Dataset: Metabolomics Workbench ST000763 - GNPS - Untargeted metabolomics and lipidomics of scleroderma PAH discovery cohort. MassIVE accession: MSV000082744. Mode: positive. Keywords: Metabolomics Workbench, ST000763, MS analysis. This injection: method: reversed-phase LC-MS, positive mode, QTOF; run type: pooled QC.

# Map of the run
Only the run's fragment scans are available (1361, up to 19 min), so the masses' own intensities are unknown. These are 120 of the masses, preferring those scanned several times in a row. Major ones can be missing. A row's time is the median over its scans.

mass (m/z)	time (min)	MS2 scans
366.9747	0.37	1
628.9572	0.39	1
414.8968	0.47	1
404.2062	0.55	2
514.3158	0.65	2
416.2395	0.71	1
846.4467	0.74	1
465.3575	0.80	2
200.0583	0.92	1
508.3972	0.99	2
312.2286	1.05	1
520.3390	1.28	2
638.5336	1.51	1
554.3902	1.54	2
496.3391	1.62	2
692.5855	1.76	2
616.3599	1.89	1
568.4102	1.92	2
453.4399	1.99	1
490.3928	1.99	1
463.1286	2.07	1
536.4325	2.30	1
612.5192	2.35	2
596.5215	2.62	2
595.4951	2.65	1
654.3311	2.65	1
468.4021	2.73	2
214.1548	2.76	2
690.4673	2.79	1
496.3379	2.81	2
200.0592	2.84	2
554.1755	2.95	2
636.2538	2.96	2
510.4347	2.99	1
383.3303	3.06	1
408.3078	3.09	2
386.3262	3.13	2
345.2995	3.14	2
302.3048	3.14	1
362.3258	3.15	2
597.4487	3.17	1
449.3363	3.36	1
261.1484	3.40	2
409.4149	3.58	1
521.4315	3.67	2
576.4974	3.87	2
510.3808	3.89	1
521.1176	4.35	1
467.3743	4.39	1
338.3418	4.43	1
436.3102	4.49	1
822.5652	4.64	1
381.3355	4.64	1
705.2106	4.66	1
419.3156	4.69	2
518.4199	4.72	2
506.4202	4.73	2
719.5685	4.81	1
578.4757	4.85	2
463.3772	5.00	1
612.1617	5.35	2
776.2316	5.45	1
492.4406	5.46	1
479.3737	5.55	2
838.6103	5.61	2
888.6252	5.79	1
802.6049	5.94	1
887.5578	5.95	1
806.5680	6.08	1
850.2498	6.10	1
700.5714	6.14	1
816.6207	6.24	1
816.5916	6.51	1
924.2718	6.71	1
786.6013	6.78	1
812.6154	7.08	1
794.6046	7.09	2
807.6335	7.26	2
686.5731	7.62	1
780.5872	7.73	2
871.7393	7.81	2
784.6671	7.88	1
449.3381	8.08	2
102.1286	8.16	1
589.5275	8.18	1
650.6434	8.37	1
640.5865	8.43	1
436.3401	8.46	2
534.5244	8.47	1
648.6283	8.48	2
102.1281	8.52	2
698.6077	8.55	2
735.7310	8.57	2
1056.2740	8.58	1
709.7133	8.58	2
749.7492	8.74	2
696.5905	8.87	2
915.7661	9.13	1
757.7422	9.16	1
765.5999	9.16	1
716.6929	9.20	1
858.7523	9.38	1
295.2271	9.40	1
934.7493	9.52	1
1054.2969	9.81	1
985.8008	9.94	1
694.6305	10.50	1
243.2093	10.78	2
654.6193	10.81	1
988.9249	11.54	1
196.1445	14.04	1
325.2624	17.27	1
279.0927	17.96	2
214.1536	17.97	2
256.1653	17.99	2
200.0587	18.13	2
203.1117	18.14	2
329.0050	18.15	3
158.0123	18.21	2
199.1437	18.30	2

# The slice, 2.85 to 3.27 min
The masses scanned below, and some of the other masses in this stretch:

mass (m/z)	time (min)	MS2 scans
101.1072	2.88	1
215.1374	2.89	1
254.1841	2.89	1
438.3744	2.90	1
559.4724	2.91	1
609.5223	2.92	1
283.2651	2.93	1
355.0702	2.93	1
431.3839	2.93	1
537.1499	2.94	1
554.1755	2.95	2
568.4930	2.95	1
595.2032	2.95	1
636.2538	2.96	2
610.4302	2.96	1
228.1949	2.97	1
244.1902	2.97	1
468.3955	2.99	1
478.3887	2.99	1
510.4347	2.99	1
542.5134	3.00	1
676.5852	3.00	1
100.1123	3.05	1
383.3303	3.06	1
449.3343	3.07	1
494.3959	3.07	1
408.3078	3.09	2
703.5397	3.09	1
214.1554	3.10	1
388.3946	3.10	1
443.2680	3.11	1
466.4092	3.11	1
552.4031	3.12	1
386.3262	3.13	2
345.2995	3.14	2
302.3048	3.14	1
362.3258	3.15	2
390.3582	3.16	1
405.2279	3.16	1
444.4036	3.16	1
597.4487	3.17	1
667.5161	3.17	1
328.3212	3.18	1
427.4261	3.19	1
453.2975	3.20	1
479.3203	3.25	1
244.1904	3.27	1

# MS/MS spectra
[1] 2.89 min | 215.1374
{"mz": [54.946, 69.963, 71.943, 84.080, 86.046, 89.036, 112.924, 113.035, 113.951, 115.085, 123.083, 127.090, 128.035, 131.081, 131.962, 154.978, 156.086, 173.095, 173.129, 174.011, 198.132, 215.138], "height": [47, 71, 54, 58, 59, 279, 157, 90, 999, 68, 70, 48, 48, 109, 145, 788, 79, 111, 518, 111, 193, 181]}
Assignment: By mass alone: 115.085 C5H11N2O+, 84.080 C5H10N+.

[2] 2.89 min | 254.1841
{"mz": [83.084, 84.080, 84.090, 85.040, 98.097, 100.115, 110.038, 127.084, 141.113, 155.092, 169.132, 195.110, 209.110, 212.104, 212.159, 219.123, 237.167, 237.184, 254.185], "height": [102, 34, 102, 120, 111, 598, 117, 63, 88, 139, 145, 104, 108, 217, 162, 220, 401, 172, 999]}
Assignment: Mass differences fit C3H9N to 195.110. By mass alone: 98.097 C6H12N+, 84.080 C5H10N+.

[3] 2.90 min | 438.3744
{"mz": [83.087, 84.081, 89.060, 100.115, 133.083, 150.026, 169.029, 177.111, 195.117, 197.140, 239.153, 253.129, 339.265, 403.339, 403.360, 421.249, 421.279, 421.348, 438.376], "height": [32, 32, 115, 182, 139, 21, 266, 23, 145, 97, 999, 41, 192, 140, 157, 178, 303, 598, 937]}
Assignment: Best ion formula, uncertain: C23H52NO6+.

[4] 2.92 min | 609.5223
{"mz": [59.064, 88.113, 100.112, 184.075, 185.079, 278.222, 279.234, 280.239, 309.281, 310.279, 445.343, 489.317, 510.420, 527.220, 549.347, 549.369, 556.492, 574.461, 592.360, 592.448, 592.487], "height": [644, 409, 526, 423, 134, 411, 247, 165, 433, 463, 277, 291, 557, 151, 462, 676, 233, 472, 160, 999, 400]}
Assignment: By mass alone: 100.112 C6H14N+, 88.113 C5H14N+.

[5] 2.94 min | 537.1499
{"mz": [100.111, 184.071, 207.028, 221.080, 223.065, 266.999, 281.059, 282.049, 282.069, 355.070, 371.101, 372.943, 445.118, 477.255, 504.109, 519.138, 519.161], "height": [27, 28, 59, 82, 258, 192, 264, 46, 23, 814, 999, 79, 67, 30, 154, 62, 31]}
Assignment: Likely siloxane background ion. Estimated probability 0.95.

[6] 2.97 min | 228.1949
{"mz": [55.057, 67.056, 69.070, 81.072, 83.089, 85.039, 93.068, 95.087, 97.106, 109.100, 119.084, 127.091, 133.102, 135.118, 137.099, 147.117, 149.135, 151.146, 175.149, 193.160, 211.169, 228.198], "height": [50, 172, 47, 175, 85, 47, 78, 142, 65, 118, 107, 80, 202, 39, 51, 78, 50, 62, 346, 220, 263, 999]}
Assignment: Mass differences fit NH3 to 211.169. By mass alone: 69.070 C5H9+.

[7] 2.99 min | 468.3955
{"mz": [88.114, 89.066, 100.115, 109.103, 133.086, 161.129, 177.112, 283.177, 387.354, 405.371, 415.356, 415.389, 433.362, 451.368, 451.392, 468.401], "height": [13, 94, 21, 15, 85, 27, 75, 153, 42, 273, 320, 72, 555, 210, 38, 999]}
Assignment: Mass differences fit NH3 to 451.368. Ranked ion formulas (unconfirmed): C28H55NO2P+ 0.09.

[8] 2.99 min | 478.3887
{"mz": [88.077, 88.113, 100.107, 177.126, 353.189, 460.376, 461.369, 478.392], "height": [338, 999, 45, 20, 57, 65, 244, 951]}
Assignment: Best ion formula, uncertain: C29H52NO4+. This scan alone may not settle the call. Estimated probability 0.86.
Peaks: 478.392 C29H52NO4+ precursor | 460.376 C29H50NO3+ (loss of H2O) | 88.113 C5H14N+

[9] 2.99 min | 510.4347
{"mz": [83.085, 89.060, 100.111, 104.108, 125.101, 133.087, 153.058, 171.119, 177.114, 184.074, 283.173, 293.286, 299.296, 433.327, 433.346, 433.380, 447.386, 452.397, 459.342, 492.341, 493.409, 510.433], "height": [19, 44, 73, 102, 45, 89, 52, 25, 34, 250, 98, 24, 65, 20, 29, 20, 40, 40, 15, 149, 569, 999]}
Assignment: Mass differences fit NH3 to 493.409. By mass alone: 100.111 C6H14N+, 89.060 C4H9O2+.

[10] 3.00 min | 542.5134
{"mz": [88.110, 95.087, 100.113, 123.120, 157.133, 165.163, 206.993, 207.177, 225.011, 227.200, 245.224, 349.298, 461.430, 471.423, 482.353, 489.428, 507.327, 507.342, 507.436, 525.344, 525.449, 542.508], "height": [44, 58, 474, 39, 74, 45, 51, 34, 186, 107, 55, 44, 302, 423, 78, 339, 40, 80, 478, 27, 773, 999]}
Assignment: By mass alone: 165.163 C12H21+, 100.113 C6H14N+.

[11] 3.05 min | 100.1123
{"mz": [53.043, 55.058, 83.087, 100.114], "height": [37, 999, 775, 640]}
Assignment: Ion formula C6H14N+; adduct and structure open.

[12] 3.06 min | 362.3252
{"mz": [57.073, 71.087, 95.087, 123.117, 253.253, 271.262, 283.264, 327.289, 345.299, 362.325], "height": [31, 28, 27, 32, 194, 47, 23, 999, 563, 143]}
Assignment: Likely the lipid MG 17:0 (C20H40O4, [M+NH4]+). Estimated probability 0.83.
Peaks: 362.325 C20H44NO4+ precursor | 345.299 C20H41O4+ (loss of NH3) | 327.289 C20H39O3+ (loss of H2O + NH3) | 271.262 C17H35O2+ (loss of C3H9NO2) | 253.253 C17H33O+

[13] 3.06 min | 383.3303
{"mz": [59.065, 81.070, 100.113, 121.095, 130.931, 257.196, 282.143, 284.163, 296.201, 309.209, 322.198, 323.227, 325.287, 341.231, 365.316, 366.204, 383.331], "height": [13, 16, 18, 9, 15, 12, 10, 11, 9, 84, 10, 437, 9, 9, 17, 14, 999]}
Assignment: Best ion formula, uncertain: C27H43O+. This spectrum alone may not be enough to confirm it.

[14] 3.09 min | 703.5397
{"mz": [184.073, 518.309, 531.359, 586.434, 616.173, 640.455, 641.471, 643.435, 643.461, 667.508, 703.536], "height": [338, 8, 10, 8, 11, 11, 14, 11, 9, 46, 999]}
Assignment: Likely the lipid SM 33:2;O3 (C38H75N2O7P, [M+H]+). Estimated probability 0.74.
Peaks: 703.536 C38H76N2O7P+ precursor | 184.073 C5H15NO4P+

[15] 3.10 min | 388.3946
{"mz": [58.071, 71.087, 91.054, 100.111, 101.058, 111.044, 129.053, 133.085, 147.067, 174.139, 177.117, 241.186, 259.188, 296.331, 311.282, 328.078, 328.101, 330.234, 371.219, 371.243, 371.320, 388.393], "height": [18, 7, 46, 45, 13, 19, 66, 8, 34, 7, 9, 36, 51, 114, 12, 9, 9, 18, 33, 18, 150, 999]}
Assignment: Ion formula C27H50N+; adduct and structure open.

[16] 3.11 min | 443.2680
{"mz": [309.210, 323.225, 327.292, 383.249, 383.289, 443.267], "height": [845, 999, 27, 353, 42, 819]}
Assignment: Mass differences fit C2H4O2 to 383.249. Ranked ion formulas (unconfirmed): C21H39N4O4S+ 0.09.

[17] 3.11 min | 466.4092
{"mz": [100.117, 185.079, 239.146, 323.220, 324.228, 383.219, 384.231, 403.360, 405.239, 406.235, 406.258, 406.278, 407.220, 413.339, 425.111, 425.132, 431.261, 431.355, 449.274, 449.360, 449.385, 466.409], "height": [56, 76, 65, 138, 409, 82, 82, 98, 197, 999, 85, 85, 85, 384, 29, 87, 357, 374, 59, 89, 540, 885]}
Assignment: Ion formula C25H56NO6+; adduct and structure open. This scan alone may not settle the call.

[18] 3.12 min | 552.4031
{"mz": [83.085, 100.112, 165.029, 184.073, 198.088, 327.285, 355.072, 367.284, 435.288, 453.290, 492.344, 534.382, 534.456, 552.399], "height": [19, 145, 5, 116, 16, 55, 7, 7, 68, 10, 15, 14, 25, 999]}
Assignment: Best ion formula, uncertain: C28H59NO7P+. Estimated probability 0.53.
Peaks: 552.399 C28H59NO7P+ precursor | 492.344 C25H51NO6P+ (loss of C3H8O) | 435.288 C22H44O6P+ | 198.088 C6H17NO4P+ | 184.073 C5H15NO4P+ | 100.112 C6H14N+ | 83.085 C6H11+

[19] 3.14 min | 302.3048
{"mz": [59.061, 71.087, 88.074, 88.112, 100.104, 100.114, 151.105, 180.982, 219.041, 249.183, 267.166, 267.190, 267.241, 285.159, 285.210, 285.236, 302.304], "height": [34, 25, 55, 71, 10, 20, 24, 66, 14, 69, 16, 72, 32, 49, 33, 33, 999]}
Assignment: Ion formula C18H40NO2+; adduct and structure open.

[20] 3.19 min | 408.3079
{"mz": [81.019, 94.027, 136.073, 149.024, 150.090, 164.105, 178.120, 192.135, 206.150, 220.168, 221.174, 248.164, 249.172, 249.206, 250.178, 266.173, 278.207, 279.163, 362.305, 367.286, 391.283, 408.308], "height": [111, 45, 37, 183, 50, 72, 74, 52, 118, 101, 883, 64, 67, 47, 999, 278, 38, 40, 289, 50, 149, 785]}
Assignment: Best ion formula, uncertain: C24H42NO4+. This scan alone may not settle the call. Estimated probability 0.81.
Peaks: 408.308 C24H42NO4+ precursor | 391.283 C24H39O4+ (loss of NH3) | 367.286 C22H39O4+ (loss of C2H3N) | 362.305 C23H40NO2+ (loss of CH2O2) | 249.206 C13H29O4+ | 248.164 C15H22NO2+ | 221.174 C11H25O4+ | 149.024 C8H5O3+

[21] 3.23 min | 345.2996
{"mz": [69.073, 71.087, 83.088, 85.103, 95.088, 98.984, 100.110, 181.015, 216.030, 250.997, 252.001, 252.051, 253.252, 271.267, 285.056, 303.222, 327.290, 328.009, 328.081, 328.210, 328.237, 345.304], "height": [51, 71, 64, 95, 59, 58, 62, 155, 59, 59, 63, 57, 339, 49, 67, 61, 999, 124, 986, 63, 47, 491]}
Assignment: Appears at about the same time as scan 12, and the two masses fit one molecule, C20H40O4, as [M+NH4]+ there and [M+H]+ here. Tentatively the lipid MG 17:0 (C20H40O4, [M+H]+). This scan alone may not settle the call. Estimated probability 0.50.
Peaks: 345.304 C20H41O4+ precursor | 327.290 C20H39O3+ (loss of H2O) | 253.252 C17H33O+ (loss of C3H8O3)

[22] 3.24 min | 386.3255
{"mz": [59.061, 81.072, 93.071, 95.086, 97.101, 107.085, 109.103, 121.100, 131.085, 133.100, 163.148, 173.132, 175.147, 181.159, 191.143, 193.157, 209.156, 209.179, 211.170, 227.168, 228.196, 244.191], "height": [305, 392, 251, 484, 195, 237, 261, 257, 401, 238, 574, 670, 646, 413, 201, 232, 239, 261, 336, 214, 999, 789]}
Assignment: Ranked ion formulas (unconfirmed): C22H44NO4+ 0.76. Under C22H44NO4+: fragment formulas: 244.191 C13H26NO3+, 228.196 C13H26NO2+, 211.170 C13H23O2+, 193.157 C13H21O+, 191.143 C13H19O+, 181.159 C12H21O+, 175.147 C13H19+, 173.132 C13H17+, 163.148 C12H19+, 131.085 C10H11+, 121.100 C9H13+, 107.085 C8H11+, 97.101 C7H13+, 95.086 C7H11+, 93.071 C7H9+.

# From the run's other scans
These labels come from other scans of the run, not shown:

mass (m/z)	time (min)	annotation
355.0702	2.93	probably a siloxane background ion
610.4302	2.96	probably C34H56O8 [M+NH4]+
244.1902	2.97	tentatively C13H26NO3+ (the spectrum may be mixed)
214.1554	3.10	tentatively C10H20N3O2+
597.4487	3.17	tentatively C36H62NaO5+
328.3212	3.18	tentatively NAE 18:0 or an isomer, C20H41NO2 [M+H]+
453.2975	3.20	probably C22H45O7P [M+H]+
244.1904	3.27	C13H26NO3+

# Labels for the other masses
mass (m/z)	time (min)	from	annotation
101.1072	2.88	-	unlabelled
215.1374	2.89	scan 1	unlabelled
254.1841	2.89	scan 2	unlabelled
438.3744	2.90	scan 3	tentatively C23H52NO6+
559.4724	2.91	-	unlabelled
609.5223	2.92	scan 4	unlabelled
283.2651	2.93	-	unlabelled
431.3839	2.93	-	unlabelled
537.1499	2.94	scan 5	probably a siloxane background ion
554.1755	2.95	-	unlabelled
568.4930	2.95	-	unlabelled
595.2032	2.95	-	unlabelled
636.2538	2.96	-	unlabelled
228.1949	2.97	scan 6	unlabelled
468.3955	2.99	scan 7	unlabelled
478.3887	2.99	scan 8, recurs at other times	tentatively C29H52NO4+ (perhaps background, or a peak's tail)
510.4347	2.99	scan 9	unlabelled
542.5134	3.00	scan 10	unlabelled
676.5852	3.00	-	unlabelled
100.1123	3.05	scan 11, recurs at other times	probably C6H14N+ (perhaps background, or a peak's tail)
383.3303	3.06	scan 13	tentatively C27H43O+
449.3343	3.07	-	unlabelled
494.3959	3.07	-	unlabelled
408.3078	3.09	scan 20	tentatively C24H42NO4+
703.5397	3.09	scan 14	likely SM 33:2;O3, C38H75N2O7P [M+H]+
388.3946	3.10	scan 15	probably C27H50N+
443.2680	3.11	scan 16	unlabelled
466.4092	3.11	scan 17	probably C25H56NO6+
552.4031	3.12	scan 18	tentatively C28H59NO7P+
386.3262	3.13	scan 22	unlabelled
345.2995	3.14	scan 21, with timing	probably [M+H]+ of the molecule that gives 362.3258 (likely MG 17:0)
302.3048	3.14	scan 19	probably C18H40NO2+
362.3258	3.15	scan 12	likely MG 17:0, C20H40O4 [M+NH4]+
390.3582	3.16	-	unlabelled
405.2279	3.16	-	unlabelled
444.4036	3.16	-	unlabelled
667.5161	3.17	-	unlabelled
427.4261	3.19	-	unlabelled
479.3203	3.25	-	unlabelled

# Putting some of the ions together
- At 3.15 min, 2 masses probably come from one molecule, likely MG 17:0 (C20H40O4): 362.3258 [M+NH4]+ and 345.2995 [M+H]+.